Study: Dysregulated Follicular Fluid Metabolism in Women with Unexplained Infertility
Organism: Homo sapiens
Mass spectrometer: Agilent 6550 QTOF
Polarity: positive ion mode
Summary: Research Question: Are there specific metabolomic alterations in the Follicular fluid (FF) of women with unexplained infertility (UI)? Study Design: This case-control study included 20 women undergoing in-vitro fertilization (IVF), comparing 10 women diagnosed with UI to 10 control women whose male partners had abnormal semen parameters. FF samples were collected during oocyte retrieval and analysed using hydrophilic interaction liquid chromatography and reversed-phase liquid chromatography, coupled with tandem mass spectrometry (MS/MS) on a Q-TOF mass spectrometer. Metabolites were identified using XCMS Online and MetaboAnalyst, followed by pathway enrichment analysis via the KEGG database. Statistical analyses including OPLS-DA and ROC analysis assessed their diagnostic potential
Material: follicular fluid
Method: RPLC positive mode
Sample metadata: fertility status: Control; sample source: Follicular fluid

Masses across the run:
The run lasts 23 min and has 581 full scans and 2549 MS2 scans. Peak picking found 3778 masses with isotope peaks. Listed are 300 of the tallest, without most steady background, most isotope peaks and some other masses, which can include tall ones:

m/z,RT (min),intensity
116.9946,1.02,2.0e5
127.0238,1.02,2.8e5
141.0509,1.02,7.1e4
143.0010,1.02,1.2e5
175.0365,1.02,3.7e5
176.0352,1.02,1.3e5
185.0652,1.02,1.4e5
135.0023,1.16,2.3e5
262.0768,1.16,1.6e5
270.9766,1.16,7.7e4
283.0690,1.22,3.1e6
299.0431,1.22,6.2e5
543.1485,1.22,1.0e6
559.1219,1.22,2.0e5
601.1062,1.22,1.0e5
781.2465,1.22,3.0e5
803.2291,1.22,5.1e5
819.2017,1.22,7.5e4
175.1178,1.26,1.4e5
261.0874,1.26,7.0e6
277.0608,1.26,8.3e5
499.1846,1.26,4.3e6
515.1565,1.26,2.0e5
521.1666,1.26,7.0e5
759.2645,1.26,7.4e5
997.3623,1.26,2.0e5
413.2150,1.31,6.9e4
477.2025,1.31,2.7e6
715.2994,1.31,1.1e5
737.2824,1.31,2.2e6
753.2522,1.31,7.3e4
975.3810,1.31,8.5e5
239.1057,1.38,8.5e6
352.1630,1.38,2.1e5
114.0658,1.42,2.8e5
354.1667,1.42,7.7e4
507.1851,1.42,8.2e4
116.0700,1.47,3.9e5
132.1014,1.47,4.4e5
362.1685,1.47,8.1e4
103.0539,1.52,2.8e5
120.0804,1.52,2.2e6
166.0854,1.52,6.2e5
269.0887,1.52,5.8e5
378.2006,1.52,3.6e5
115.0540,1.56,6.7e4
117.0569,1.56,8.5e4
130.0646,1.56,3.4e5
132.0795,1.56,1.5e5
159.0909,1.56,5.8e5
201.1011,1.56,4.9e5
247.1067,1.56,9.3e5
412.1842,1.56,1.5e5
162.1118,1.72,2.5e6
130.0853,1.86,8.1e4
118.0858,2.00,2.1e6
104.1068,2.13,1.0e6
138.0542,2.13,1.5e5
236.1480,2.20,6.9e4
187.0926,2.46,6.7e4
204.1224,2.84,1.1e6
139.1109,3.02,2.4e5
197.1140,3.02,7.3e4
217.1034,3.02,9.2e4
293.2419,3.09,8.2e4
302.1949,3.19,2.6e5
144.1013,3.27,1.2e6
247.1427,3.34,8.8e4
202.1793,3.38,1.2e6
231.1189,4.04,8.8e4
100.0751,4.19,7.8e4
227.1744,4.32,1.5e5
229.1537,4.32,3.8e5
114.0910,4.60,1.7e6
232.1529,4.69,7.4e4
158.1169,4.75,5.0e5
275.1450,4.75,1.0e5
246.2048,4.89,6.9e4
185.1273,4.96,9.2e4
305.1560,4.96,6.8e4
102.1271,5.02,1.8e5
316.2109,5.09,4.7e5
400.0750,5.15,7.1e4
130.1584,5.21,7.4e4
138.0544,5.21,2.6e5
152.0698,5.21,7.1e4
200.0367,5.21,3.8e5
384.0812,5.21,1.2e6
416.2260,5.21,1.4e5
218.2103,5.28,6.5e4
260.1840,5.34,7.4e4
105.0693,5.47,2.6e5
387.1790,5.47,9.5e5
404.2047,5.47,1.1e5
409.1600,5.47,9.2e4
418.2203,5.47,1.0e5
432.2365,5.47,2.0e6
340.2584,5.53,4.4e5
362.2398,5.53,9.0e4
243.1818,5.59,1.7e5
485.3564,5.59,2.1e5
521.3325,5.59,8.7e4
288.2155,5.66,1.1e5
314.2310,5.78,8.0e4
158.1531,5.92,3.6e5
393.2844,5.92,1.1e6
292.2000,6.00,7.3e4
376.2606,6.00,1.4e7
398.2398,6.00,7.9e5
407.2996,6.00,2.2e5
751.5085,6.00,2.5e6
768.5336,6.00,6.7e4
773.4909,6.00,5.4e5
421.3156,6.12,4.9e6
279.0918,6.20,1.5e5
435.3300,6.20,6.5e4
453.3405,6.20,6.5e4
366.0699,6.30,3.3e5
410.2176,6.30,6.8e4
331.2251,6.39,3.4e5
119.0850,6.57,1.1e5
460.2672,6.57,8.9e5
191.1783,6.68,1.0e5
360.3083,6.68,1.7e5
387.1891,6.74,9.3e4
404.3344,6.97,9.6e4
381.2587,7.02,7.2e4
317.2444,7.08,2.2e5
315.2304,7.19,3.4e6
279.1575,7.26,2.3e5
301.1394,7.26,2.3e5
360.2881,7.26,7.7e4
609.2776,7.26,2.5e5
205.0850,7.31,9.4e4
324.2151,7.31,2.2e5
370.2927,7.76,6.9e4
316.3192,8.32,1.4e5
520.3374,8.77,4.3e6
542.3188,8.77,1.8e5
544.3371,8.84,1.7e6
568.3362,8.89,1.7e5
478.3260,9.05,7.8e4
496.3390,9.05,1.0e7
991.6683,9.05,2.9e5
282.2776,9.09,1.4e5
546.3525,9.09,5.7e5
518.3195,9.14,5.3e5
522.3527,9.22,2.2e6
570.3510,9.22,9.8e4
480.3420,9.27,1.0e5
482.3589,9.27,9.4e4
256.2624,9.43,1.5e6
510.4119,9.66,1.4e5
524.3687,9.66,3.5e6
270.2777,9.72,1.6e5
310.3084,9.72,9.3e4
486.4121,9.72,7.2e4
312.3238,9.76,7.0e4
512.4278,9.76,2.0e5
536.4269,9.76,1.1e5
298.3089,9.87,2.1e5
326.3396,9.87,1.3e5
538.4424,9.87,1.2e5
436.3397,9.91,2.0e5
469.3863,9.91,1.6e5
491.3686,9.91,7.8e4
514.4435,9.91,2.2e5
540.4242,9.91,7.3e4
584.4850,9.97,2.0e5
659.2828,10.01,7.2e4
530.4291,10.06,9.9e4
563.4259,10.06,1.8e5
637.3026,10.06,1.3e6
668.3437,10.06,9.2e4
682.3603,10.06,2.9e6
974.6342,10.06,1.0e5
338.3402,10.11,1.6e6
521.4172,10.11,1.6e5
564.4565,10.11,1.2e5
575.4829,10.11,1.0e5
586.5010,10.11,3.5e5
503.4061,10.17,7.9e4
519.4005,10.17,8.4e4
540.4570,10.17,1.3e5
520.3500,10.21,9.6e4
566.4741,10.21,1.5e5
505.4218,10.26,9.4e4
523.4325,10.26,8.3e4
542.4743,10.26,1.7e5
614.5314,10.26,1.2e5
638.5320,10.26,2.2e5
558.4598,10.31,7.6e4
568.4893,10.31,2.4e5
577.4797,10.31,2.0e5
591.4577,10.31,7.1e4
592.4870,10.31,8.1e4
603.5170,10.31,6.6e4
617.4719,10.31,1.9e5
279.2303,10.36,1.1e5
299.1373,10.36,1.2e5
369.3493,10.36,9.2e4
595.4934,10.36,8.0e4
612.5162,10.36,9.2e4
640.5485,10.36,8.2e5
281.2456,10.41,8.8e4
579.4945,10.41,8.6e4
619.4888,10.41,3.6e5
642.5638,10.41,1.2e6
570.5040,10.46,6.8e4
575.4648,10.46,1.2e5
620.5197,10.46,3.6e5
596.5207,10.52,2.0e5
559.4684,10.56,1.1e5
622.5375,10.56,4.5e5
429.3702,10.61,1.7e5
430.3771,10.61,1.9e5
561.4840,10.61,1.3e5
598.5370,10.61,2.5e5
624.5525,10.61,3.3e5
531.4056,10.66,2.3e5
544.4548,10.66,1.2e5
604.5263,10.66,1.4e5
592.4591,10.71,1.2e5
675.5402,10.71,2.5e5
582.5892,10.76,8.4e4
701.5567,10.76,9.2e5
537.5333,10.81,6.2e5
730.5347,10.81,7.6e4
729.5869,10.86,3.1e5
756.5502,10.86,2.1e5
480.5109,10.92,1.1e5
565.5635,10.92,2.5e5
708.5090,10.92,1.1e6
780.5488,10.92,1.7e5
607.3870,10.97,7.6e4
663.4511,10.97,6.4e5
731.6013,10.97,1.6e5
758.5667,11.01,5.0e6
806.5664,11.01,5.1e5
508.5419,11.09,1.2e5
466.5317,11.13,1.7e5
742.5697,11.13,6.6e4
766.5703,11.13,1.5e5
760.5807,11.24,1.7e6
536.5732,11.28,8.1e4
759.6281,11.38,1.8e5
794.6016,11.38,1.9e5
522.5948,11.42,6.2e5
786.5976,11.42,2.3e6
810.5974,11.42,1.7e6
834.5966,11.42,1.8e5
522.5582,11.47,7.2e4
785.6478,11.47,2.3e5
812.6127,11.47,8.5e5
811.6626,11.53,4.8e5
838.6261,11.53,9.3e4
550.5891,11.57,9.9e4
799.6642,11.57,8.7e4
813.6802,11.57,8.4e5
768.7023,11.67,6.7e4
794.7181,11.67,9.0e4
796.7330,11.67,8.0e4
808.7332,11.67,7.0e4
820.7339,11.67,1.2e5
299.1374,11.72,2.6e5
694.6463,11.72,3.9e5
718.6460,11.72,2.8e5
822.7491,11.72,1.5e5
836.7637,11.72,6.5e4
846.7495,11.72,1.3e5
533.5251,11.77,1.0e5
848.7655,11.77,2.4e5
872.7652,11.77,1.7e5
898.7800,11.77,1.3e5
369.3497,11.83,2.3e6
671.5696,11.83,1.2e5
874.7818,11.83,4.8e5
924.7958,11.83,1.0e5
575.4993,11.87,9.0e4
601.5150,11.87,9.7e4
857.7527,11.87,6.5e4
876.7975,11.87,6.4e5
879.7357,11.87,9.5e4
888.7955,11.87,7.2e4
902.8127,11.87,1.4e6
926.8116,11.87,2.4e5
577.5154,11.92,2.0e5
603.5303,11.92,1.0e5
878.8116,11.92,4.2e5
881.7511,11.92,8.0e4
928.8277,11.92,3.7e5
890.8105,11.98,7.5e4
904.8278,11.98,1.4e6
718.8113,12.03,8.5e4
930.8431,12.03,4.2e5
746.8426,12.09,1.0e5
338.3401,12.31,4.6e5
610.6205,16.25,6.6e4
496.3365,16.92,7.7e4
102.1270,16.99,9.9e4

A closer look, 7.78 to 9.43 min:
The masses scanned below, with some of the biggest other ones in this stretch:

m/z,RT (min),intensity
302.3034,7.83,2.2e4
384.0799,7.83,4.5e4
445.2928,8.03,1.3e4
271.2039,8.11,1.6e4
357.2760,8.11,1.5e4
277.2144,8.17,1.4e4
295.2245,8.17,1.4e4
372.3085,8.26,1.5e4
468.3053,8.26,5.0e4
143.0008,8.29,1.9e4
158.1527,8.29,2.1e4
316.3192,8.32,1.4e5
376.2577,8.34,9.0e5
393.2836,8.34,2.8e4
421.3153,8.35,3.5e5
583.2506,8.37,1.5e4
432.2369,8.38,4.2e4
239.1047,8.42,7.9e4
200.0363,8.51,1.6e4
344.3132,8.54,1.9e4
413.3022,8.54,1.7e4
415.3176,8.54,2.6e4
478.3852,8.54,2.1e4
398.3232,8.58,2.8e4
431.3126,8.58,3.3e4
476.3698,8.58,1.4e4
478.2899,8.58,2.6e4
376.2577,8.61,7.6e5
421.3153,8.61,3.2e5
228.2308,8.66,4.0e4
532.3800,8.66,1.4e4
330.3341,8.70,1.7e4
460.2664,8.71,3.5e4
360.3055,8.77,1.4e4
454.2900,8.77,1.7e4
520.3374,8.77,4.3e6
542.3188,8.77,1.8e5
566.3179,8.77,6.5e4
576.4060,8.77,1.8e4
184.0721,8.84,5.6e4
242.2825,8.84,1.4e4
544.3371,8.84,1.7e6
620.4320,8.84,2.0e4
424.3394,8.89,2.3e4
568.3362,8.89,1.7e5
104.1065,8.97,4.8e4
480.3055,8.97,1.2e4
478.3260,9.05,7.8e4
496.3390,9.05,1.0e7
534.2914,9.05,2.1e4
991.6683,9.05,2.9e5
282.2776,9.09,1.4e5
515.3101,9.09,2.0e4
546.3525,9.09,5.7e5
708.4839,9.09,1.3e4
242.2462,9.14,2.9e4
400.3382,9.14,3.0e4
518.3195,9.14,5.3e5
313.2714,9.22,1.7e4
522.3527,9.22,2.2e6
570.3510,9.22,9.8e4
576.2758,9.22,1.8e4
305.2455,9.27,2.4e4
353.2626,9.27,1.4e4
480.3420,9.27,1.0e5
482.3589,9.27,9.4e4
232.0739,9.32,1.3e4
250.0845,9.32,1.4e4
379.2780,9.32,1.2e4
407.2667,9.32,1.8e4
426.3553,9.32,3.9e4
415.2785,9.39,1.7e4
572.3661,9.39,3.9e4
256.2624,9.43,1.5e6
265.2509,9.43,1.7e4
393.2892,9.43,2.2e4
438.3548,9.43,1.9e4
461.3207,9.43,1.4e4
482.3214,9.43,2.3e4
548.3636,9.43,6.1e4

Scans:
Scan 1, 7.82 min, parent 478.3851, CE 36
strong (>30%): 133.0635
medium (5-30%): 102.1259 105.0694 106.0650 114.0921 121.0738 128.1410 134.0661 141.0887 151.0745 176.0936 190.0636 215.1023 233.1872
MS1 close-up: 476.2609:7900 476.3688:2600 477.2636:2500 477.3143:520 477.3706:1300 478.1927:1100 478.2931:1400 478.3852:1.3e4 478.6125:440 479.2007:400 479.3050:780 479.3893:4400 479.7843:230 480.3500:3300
Best ion formula, uncertain: C29H52NO4+. This scan alone may not settle the call.
Annotated peaks: m/z 233.1872 C16H25O+ | m/z 151.0745 C9H11O2+ | m/z 133.0635 C9H9O+ | m/z 106.0650 C7H8N+ | m/z 105.0694 C8H9+ | m/z 102.1259 C6H16N+
Structure candidates for C29H48O4 [M+NH4]+, most likely first: Lexacalcitol, C=C1C(=CC=C2CCCC3(C)C2CCC3C(C)OCCCC(O)(CC)CC)CC(O)CC1O 17% | other 83%

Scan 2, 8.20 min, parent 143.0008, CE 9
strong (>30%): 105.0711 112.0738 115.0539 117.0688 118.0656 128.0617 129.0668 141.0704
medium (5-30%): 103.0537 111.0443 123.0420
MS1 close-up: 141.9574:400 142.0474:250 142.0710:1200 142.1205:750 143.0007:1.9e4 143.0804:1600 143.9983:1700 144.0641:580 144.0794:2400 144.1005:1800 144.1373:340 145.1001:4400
Unassigned.

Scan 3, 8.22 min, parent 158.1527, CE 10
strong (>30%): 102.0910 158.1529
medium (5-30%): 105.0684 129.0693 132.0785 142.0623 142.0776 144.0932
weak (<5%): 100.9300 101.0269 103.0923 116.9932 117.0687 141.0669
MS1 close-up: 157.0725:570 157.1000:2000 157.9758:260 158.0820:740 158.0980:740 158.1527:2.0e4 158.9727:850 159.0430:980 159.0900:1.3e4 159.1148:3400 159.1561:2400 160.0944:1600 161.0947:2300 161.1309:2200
Best ion formula, uncertain: C9H20NO+. The call may need more than this one scan.

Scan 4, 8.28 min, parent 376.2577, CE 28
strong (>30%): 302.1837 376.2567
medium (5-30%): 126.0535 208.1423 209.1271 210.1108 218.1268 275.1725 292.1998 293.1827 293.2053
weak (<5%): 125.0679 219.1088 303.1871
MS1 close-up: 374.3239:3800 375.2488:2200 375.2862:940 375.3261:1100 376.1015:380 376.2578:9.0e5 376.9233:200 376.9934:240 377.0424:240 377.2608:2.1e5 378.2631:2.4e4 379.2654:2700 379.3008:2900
[M+H]+ of C21H33N3O3; best candidate, uncertain: CC(C)(C)C(=O)Nc1cc(NC(=O)C(C)(C)C)cc(NC(=O)C(C)(C)C)c1.
Annotated peaks: m/z 376.2567 precursor | m/z 302.1837 C17H24N3O2+ loss of C4H10O | m/z 293.1827 C16H25N2O3+ loss of C5H9N | m/z 292.1998 C16H26N3O2+ loss of C5H8O | m/z 275.1725 C16H23N2O2+ | m/z 218.1268 C12H16N3O+ | m/z 210.1108 C11H16NO3+ | m/z 209.1271 C11H17N2O2+ | m/z 208.1423 C11H18N3O+ | m/z 126.0535 C6H8NO2+
Structure candidates for C21H33N3O3 [M+H]+, most likely first: CC(C)(C)C(=O)Nc1cc(NC(=O)C(C)(C)C)cc(NC(=O)C(C)(C)C)c1 52% | other 48%

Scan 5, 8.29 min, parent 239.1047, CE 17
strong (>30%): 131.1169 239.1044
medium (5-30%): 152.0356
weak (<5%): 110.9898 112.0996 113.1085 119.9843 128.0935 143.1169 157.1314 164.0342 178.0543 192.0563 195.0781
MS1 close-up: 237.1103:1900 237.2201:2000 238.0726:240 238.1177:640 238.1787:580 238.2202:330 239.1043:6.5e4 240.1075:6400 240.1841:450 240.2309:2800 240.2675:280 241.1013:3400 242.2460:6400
Likely 4-(2-Hydroxyethyl)-1-piperazineethanesulfonic acid, O=S(=O)(O)CCN1CCN(CCO)CC1 or a close isomer (C8H18N2O4S, [M+H]+).
Annotated peaks: m/z 239.1044 precursor | m/z 195.0781 C6H15N2O3S+ loss of C2H4O | m/z 157.1314 C8H17N2O+ loss of H2O3S | m/z 152.0356 C4H10NO3S+ loss of C4H9NO | m/z 143.1169 C7H15N2O+ loss of CH4O3S | m/z 131.1169 C6H15N2O+ | m/z 110.9898 C5H3OS+
Structure candidates for C8H18N2O4S [M+H]+, most likely first: 4-(2-Hydroxyethyl)-1-piperazineethanesulfonic acid, O=S(=O)(O)CCN1CCN(CCO)CC1 40% | other 60%

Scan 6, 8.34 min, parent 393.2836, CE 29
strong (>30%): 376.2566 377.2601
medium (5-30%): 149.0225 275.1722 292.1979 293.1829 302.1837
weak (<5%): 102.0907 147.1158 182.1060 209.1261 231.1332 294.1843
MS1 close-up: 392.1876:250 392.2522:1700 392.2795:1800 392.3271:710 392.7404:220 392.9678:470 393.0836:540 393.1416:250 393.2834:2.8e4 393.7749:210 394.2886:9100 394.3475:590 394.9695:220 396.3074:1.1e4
C21H37N4O3+; most likely C21H33N3O3 as [M+NH4]+. No structure assigned.
Annotated peaks: m/z 376.2566 C21H34N3O3+ loss of NH3 | m/z 293.1829 C16H25N2O3+ | m/z 275.1722 C16H23N2O2+ | m/z 149.0225 C8H5O3+ | m/z 102.0907 C5H12NO+
Structure candidates for C21H33N3O3 [M+NH4]+, most likely first: CC(C)(C)C(=O)Nc1cc(NC(=O)C(C)(C)C)cc(NC(=O)C(C)(C)C)c1 53% | N-[3,5-bis(2-methylbutanoylamino)phenyl]-2-methylbutanamide, CCC(C)C(=O)Nc1cc(NC(=O)C(C)CC)cc(NC(=O)C(C)CC)c1 5% | other 42%

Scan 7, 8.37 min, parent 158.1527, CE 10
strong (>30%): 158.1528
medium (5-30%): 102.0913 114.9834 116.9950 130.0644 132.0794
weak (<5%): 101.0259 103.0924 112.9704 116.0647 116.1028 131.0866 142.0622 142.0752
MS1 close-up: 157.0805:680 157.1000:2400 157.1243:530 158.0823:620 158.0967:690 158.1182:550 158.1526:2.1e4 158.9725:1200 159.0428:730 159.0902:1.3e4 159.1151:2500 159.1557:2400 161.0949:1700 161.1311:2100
Best ion formula, uncertain: C9H20NO+. The call may need more than this one scan.

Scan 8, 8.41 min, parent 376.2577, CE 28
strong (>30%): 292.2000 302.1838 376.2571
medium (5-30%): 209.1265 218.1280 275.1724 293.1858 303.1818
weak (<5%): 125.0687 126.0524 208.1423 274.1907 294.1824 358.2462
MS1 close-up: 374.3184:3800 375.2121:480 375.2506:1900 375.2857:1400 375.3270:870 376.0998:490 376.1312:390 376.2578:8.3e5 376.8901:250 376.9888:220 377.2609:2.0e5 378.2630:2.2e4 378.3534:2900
[M+H]+ of C21H33N3O3; best candidate, uncertain: CC(C)(C)C(=O)Nc1cc(NC(=O)C(C)(C)C)cc(NC(=O)C(C)(C)C)c1.
Annotated peaks: m/z 376.2571 precursor | m/z 358.2462 C21H32N3O2+ loss of H2O | m/z 302.1838 C17H24N3O2+ loss of C4H10O | m/z 294.1824 C20H24NO+ | m/z 293.1858 C19H23N3+• | m/z 292.2000 C16H26N3O2+ loss of C5H8O | m/z 275.1724 C16H23N2O2+ | m/z 209.1265 C11H17N2O2+ | m/z 208.1423 C11H18N3O+
Structure candidates for C21H33N3O3 [M+H]+, most likely first: CC(C)(C)C(=O)Nc1cc(NC(=O)C(C)(C)C)cc(NC(=O)C(C)(C)C)c1 51% | other 49%

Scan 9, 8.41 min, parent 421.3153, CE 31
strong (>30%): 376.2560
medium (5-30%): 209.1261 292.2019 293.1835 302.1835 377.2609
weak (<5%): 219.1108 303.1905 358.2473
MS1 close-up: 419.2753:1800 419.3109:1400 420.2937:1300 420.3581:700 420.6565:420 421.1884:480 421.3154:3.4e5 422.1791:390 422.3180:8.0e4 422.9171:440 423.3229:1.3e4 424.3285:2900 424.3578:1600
Precursor loses C2H7N to 376.2560. Ranked ion formulas (unconfirmed): C23H41N4O3+ 0.08.

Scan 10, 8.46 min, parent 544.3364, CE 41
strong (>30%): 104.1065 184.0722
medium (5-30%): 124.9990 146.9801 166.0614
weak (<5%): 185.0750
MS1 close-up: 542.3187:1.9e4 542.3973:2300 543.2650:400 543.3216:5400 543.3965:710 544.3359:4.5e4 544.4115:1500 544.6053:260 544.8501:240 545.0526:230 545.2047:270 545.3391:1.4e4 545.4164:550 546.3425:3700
Likely the lipid LPC 20:4 (C28H50NO7P, [M+H]+).
Annotated peaks: m/z 184.0722 C5H15NO4P+ | m/z 166.0614 C5H13NO3P+ | m/z 124.9990 C2H6O4P+ | m/z 104.1065 C5H14NO+

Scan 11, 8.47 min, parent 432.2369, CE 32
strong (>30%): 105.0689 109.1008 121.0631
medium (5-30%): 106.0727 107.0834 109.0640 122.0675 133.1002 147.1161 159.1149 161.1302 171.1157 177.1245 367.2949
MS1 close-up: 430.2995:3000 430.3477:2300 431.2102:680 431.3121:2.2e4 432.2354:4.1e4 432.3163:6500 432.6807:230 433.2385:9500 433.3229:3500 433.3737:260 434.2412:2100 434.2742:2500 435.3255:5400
Fragments with one fitting formula: 171.1157 C13H15+, 147.1161 C11H15+, 133.1002 C10H13+, 109.1008 C8H13+, 109.0640 C7H9O+, 105.0689 C8H9+.

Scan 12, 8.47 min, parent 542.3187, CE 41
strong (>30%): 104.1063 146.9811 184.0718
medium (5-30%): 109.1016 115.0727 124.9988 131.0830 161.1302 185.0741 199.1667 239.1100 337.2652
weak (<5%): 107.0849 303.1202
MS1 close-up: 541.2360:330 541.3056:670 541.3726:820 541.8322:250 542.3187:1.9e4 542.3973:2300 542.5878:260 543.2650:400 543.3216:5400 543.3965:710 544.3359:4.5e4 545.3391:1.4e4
Composition C26H50NNaO7P+; not identified further. Likely class: Glycerophospholipids.
Annotated peaks: m/z 199.1667 C12H23O2+ | m/z 146.9811 C2H5NaO4P+ | m/z 107.0849 C8H11+ | m/z 104.1063 C5H14NO+

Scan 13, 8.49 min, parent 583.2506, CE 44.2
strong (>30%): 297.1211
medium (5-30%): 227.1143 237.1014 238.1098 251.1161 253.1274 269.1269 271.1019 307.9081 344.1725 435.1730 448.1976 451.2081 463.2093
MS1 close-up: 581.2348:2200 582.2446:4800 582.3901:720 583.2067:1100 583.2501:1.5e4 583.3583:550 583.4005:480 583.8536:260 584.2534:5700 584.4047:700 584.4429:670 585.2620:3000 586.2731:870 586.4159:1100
Precursor loses C5H8O4 to 451.2081.

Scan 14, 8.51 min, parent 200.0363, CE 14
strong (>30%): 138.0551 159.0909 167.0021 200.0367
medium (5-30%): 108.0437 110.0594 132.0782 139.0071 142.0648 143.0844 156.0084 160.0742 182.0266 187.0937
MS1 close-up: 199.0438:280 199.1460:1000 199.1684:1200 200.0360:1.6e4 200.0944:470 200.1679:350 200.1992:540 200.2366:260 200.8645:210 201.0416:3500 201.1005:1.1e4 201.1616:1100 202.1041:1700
Best ion formula, uncertain: C8H10NO3S+. The call may need more than this one scan.

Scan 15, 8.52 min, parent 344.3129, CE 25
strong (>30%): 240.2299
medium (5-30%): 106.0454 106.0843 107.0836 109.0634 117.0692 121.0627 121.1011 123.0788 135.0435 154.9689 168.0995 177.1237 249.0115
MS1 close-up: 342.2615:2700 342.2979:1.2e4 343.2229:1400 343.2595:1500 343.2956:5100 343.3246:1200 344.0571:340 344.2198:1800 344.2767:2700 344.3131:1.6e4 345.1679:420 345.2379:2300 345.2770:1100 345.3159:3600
Fragments with one fitting formula: 117.0692 C9H9+. Ranked ion formulas (unconfirmed): C20H42NO3+ 0.19.

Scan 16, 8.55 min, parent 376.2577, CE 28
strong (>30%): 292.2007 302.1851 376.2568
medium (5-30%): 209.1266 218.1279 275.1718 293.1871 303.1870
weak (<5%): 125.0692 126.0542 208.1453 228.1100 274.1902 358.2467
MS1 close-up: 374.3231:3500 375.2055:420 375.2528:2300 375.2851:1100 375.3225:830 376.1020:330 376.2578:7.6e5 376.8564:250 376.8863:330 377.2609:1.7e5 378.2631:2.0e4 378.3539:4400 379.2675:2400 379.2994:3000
[M+H]+ of C21H33N3O3; best candidate, uncertain: CC(C)(C)C(=O)Nc1cc(NC(=O)C(C)(C)C)cc(NC(=O)C(C)(C)C)c1. Likely class: Benzene and substituted derivatives.
Annotated peaks: m/z 376.2568 precursor | m/z 358.2467 C21H32N3O2+ loss of H2O | m/z 302.1851 C19H26O3+• | m/z 292.2007 C18H28O3+• | m/z 218.1279 C12H16N3O+ | m/z 209.1266 C11H17N2O2+ | m/z 126.0542 C6H8NO2+ | m/z 125.0692 C6H9N2O+
Structure candidates for C21H33N3O3 [M+H]+, most likely first: CC(C)(C)C(=O)Nc1cc(NC(=O)C(C)(C)C)cc(NC(=O)C(C)(C)C)c1 51% | other 49%

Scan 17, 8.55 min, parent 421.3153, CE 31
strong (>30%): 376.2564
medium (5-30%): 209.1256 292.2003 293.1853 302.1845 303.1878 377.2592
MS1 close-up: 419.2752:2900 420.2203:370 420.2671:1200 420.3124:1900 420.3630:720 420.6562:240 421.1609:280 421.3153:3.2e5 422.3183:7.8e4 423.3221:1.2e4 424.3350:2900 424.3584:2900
Precursor loses C2H7N to 376.2564. Ranked ion formulas (unconfirmed): C23H41N4O3+ 0.18.

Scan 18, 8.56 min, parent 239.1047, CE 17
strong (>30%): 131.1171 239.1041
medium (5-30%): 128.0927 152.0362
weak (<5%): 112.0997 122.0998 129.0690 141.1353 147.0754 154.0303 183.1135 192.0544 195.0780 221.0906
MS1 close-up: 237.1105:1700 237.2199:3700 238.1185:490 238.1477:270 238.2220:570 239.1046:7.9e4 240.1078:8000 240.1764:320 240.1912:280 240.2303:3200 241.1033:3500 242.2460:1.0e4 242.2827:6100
Tentatively 4-(2-Hydroxyethyl)-1-piperazineethanesulfonic acid, O=S(=O)(O)CCN1CCN(CCO)CC1 or a related isomer (C8H18N2O4S, [M+H]+).
Annotated peaks: m/z 239.1041 precursor | m/z 195.0780 C6H15N2O3S+ loss of C2H4O | m/z 154.0303 C7H8NOS+ | m/z 152.0362 C4H10NO3S+ loss of C4H9NO | m/z 147.0754 C5H11N2O3+ loss of C3H8OS | m/z 131.1171 C6H15N2O+
Structure candidates for C8H18N2O4S [M+H]+, most likely first: 4-(2-Hydroxyethyl)-1-piperazineethanesulfonic acid, O=S(=O)(O)CCN1CCN(CCO)CC1 42% | other 58%

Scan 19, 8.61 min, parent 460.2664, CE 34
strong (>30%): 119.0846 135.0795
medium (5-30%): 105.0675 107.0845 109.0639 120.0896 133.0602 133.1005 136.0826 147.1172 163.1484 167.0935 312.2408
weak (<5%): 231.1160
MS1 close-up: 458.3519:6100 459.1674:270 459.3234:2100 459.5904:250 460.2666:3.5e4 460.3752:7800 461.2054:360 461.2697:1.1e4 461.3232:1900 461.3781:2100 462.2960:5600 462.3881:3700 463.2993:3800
Composition C26H38NO6+; not identified further.
Annotated peaks: m/z 135.0795 C9H11O+ | m/z 133.1005 C10H13+ | m/z 119.0846 C9H11+ | m/z 109.0639 C7H9O+ | m/z 107.0845 C8H11+

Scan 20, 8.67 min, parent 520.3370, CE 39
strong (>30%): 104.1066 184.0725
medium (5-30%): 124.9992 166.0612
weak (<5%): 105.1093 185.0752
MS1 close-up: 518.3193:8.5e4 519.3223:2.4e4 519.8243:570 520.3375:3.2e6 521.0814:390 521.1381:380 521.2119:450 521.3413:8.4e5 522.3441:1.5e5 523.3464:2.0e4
LPC 18:2, C26H50NO7P, [M+H]+; lysophosphatidylcholine by its class-specific fragments.
Annotated peaks: m/z 184.0725 C5H15NO4P+ | m/z 166.0612 C5H13NO3P+ | m/z 124.9992 C2H6O4P+ | m/z 104.1066 C5H14NO+

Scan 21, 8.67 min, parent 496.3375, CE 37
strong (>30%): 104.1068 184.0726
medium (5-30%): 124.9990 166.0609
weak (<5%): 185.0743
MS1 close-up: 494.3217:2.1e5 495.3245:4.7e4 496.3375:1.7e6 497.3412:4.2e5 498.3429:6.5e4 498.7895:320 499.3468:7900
LPC 16:0, C24H50NO7P, [M+H]+; lysophosphatidylcholine by its class-specific fragments. Branching and the place of the chain on the backbone are not determined.
Annotated peaks: m/z 184.0726 C5H15NO4P+ | m/z 166.0609 C5H13NO3P+ | m/z 124.9990 C2H6O4P+ | m/z 104.1068 C5H14NO+

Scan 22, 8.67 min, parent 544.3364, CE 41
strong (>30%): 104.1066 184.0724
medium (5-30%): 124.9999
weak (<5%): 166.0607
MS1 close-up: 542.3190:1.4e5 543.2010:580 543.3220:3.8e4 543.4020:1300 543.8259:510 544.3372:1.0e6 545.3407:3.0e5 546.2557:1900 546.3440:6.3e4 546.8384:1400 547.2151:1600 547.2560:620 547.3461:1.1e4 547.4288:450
[M+H]+ of LPC 20:4, C28H50NO7P (rule-based lipid annotation). The chain is known only by its carbons and double bonds.
Annotated peaks: m/z 184.0724 C5H15NO4P+ | m/z 166.0607 C5H13NO3P+ | m/z 104.1066 C5H14NO+

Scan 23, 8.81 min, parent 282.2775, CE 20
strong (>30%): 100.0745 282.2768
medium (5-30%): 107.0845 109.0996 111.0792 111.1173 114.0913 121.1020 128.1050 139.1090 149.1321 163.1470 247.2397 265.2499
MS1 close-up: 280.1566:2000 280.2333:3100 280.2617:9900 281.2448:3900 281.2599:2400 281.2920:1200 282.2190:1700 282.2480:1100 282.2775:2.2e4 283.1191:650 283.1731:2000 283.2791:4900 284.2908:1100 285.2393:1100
Likely the lipid FA 18:1 amide (C18H35NO, [M+H]+). This scan alone may not settle the call.
Annotated peaks: m/z 282.2768 precursor | m/z 265.2499 C18H33O+ loss of NH3 | m/z 247.2397 C18H31+ loss of H2O + NH3 | m/z 149.1321 C11H17+ | m/z 128.1050 C7H14NO+ | m/z 114.0913 C6H12NO+ | m/z 111.0792 C7H11O+ | m/z 109.0996 C8H13+ | m/z 107.0845 C8H11+ | m/z 100.0745 C5H10NO+

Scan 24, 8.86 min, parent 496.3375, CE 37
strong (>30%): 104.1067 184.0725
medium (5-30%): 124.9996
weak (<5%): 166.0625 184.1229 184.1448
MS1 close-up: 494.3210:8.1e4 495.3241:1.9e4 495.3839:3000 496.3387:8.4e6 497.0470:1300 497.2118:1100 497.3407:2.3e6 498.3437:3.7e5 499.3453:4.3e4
[M+H]+ of LPC 16:0, C24H50NO7P (rule-based lipid annotation). The spectrum gives chain length, not branching or attachment site.
Annotated peaks: m/z 184.0725 C5H15NO4P+ | m/z 124.9996 C2H6O4P+ | m/z 104.1067 C5H14NO+

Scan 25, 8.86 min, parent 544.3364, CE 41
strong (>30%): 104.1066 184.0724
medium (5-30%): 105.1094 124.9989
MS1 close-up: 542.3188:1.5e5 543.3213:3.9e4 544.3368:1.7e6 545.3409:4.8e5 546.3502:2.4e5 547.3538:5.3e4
Fragments are those of a lysophosphatidylcholine. Mass fits LPC 20:4, C28H50NO7P, as [M+H]+. The chain is known only by its carbons and double bonds.
Annotated peaks: m/z 184.0724 C5H15NO4P+ | m/z 124.9989 C2H6O4P+ | m/z 104.1066 C5H14NO+

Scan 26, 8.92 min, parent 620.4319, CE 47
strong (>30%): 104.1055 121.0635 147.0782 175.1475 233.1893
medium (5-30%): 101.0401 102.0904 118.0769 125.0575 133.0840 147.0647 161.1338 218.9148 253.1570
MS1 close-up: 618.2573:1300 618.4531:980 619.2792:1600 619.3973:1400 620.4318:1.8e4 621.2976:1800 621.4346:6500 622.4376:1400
Fragments with one fitting formula: 121.0635 C8H9O+, 102.0904 C5H12NO+.

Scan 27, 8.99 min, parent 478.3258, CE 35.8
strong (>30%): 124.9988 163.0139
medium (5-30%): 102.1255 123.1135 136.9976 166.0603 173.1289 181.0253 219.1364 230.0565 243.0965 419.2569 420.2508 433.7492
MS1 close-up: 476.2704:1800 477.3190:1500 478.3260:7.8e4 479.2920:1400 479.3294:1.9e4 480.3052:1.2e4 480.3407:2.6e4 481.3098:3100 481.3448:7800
Composition C24H49NO6P+; not identified further.
Annotated peaks: m/z 243.0965 C8H20O6P+ | m/z 230.0565 C9H13NO4P+ | m/z 219.1364 C14H19O2+ | m/z 181.0253 C5H10O5P+ | m/z 166.0603 C9H10O3+• | m/z 163.0139 C5H8O4P+ | m/z 124.9988 C2H6O4P+

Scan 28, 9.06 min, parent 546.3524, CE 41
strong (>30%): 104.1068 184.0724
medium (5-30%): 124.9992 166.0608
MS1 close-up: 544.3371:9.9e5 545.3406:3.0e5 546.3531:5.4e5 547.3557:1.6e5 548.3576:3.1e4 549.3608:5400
Lipid: LPC 20:3 (C28H52NO7P, [M+H]+).
Annotated peaks: m/z 184.0724 C5H15NO4P+ | m/z 166.0608 C5H13NO3P+ | m/z 124.9992 C2H6O4P+ | m/z 104.1068 C5H14NO+

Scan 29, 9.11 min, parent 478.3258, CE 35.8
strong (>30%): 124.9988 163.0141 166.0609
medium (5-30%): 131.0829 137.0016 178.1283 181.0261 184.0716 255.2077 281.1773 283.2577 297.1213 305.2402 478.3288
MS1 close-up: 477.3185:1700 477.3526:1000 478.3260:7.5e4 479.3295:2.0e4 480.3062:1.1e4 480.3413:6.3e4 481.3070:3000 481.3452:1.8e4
Composition C24H49NO6P+; not identified further. Likely class: Glycerophospholipids.
Annotated peaks: m/z 478.3288 precursor | m/z 255.2077 C19H27+ | m/z 184.0716 C5H15NO4P+ | m/z 166.0609 C5H13NO3P+ | m/z 163.0141 C5H8O4P+ | m/z 124.9988 C2H6O4P+

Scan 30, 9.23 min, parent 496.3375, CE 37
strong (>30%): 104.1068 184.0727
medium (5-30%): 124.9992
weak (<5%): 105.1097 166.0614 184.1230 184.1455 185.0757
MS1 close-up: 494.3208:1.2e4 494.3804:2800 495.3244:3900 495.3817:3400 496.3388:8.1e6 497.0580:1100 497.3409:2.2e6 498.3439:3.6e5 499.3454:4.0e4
Lipid: LPC 16:0 (C24H50NO7P, [M+H]+). The spectrum gives chain length, not branching or attachment site.
Annotated peaks: m/z 184.0727 C5H15NO4P+ | m/z 166.0614 C5H13NO3P+ | m/z 124.9992 C2H6O4P+ | m/z 104.1068 C5H14NO+

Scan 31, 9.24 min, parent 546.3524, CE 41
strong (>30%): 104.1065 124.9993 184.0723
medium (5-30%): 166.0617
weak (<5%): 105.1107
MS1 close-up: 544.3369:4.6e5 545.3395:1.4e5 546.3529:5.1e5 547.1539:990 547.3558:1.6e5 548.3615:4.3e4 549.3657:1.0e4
C28H53NO7P+; most likely C28H52NO7P as [M+H]+. No structure assigned. Likely class: Glycerophospholipids.
Annotated peaks: m/z 184.0723 C5H15NO4P+ | m/z 166.0617 C5H13NO3P+ | m/z 124.9993 C2H6O4P+ | m/z 104.1065 C5H14NO+

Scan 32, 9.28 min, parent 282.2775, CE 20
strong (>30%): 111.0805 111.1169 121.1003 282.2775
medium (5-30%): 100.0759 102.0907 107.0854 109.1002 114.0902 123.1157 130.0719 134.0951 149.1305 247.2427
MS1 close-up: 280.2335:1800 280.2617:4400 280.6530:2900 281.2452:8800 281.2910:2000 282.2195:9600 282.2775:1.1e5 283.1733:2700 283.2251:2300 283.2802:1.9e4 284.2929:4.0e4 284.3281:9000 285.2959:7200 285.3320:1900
Composition C18H36NO+; not identified further. Possibly formed in the source.
Annotated peaks: m/z 282.2775 precursor | m/z 149.1305 C11H17+ | m/z 123.1157 C9H15+ | m/z 121.1003 C9H13+ | m/z 114.0902 C6H12NO+ | m/z 111.1169 C8H15+ | m/z 111.0805 C7H11O+ | m/z 109.1002 C8H13+ | m/z 107.0854 C8H11+ | m/z 102.0907 C5H12NO+

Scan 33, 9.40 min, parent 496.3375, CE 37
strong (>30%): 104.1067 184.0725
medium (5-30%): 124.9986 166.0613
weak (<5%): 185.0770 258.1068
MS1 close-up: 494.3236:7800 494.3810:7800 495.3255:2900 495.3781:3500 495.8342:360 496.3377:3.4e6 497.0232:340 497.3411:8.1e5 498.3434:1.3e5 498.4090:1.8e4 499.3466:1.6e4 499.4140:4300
lysophosphatidylcholine; LPC 16:0; C24H50NO7P; [M+H]+. The spectrum gives chain length, not branching or attachment site.
Annotated peaks: m/z 184.0725 C5H15NO4P+ | m/z 166.0613 C5H13NO3P+ | m/z 124.9986 C2H6O4P+ | m/z 104.1067 C5H14NO+

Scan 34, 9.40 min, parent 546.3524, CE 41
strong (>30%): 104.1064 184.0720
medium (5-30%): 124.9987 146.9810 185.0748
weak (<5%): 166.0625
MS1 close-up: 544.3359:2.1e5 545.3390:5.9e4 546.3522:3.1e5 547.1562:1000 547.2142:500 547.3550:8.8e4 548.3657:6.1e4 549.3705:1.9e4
C28H53NO7P+; most likely C28H52NO7P as [M+H]+. No structure assigned.
Annotated peaks: m/z 184.0720 C5H15NO4P+ | m/z 124.9987 C2H6O4P+ | m/z 104.1064 C5H14NO+

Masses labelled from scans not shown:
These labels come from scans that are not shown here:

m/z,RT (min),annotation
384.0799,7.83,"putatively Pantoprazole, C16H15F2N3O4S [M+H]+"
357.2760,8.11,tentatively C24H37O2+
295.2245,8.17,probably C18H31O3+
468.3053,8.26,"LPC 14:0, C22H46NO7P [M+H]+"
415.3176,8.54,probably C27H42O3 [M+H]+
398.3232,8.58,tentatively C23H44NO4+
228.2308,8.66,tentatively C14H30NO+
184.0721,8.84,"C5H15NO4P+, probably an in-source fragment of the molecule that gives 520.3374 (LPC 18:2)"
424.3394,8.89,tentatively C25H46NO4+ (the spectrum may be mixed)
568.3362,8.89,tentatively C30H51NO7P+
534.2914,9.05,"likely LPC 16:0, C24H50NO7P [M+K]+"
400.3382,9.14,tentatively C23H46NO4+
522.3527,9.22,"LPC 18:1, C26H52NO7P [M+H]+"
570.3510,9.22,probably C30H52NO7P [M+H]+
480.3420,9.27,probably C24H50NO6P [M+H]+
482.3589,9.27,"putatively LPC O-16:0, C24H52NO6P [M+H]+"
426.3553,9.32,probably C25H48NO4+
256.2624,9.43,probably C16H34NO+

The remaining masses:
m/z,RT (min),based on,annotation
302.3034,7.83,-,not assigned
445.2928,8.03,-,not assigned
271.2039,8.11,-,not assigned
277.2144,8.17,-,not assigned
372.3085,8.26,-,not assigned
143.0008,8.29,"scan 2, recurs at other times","not assigned (perhaps background, or a peak's tail)"
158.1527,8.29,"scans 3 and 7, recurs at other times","tentatively C9H20NO+ (perhaps background, or a peak's tail)"
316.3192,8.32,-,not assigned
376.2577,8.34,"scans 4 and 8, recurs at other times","tentatively CC(C)(C)C(=O)Nc1cc(NC(=O)C(C)(C)C)cc(NC(=O)C(C)(C)C)c1, C21H33N3O3 [M+H]+, usually a lab contaminant (perhaps background, or a peak's tail)"
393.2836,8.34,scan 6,probably C21H33N3O3 [M+NH4]+
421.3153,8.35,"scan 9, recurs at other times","not assigned (perhaps background, or a peak's tail)"
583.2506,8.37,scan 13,not assigned
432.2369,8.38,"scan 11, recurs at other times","not assigned (perhaps background, or a peak's tail)"
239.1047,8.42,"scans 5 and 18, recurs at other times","likely 4-(2-Hydroxyethyl)-1-piperazineethanesulfonic acid or an isomer, C8H18N2O4S [M+H]+, usually a lab contaminant (perhaps background, or a peak's tail)"
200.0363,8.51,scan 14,tentatively C8H10NO3S+
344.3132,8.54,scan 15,not assigned
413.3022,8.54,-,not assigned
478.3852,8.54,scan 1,tentatively C29H52NO4+
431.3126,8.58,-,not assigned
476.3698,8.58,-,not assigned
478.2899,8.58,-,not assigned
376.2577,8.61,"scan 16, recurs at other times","tentatively CC(C)(C)C(=O)Nc1cc(NC(=O)C(C)(C)C)cc(NC(=O)C(C)(C)C)c1, C21H33N3O3 [M+H]+, usually a lab contaminant (perhaps background, or a peak's tail)"
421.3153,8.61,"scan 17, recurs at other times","not assigned (perhaps background, or a peak's tail)"
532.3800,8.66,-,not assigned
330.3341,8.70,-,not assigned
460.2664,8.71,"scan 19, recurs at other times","C26H38NO6+ (perhaps background, or a peak's tail)"
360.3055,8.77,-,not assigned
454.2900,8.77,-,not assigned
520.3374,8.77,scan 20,"LPC 18:2, C26H50NO7P [M+H]+"
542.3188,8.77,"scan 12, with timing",probably [M+Na]+ of the molecule that gives 520.3374 (LPC 18:2)
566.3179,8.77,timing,probably [M+Na]+ of the molecule that gives 544.3371 (likely LPC 20:4)
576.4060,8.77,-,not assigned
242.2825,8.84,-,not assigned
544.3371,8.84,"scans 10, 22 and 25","likely LPC 20:4, C28H50NO7P [M+H]+"
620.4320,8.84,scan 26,not assigned
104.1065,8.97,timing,probably an in-source fragment of the molecule that gives 496.3390 (LPC 16:0)
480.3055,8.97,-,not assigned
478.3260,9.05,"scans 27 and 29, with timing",probably [M+H-H2O]+ of the molecule that gives 534.2914 (likely LPC 16:0)
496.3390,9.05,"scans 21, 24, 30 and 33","LPC 16:0, C24H50NO7P [M+H]+"
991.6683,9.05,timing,probably [2M+H]+ of the molecule that gives 496.3390 (LPC 16:0)
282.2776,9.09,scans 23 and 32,"likely FA 18:1 amide, C18H35NO [M+H]+, usually a lab contaminant"
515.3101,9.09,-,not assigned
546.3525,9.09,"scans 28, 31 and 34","LPC 20:3, C28H52NO7P [M+H]+"
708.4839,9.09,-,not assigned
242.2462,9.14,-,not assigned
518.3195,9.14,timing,probably [M+Na]+ of the molecule that gives 496.3390 (LPC 16:0)
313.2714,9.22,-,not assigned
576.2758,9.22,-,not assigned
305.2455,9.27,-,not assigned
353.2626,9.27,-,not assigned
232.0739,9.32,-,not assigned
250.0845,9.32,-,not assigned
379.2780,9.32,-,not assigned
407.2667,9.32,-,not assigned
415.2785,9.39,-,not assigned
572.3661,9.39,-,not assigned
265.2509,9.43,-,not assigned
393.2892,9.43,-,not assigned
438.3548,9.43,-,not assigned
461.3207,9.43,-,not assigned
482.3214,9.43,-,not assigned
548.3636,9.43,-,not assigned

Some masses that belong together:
- At 8.77 min, 3 masses probably come from one molecule, LPC 18:2 (C26H50NO7P): 520.3374 [M+H]+, 542.3188 [M+Na]+ and 184.0721 fragment.
- At 8.84 min, 2 masses probably come from one molecule, likely LPC 20:4 (C28H50NO7P): 544.3371 [M+H]+ and 566.3179 [M+Na]+.
- At 9.05 min, 4 masses probably come from one molecule, LPC 16:0 (C24H50NO7P): 496.3390 [M+H]+, 518.3195 [M+Na]+, 991.6683 [2M+H]+ and 104.1065 fragment.
- At 9.05 min, 2 masses probably come from one molecule, likely LPC 16:0 (C24H50NO7P): 534.2914 [M+K]+ and 478.3260 [M+H-H2O]+.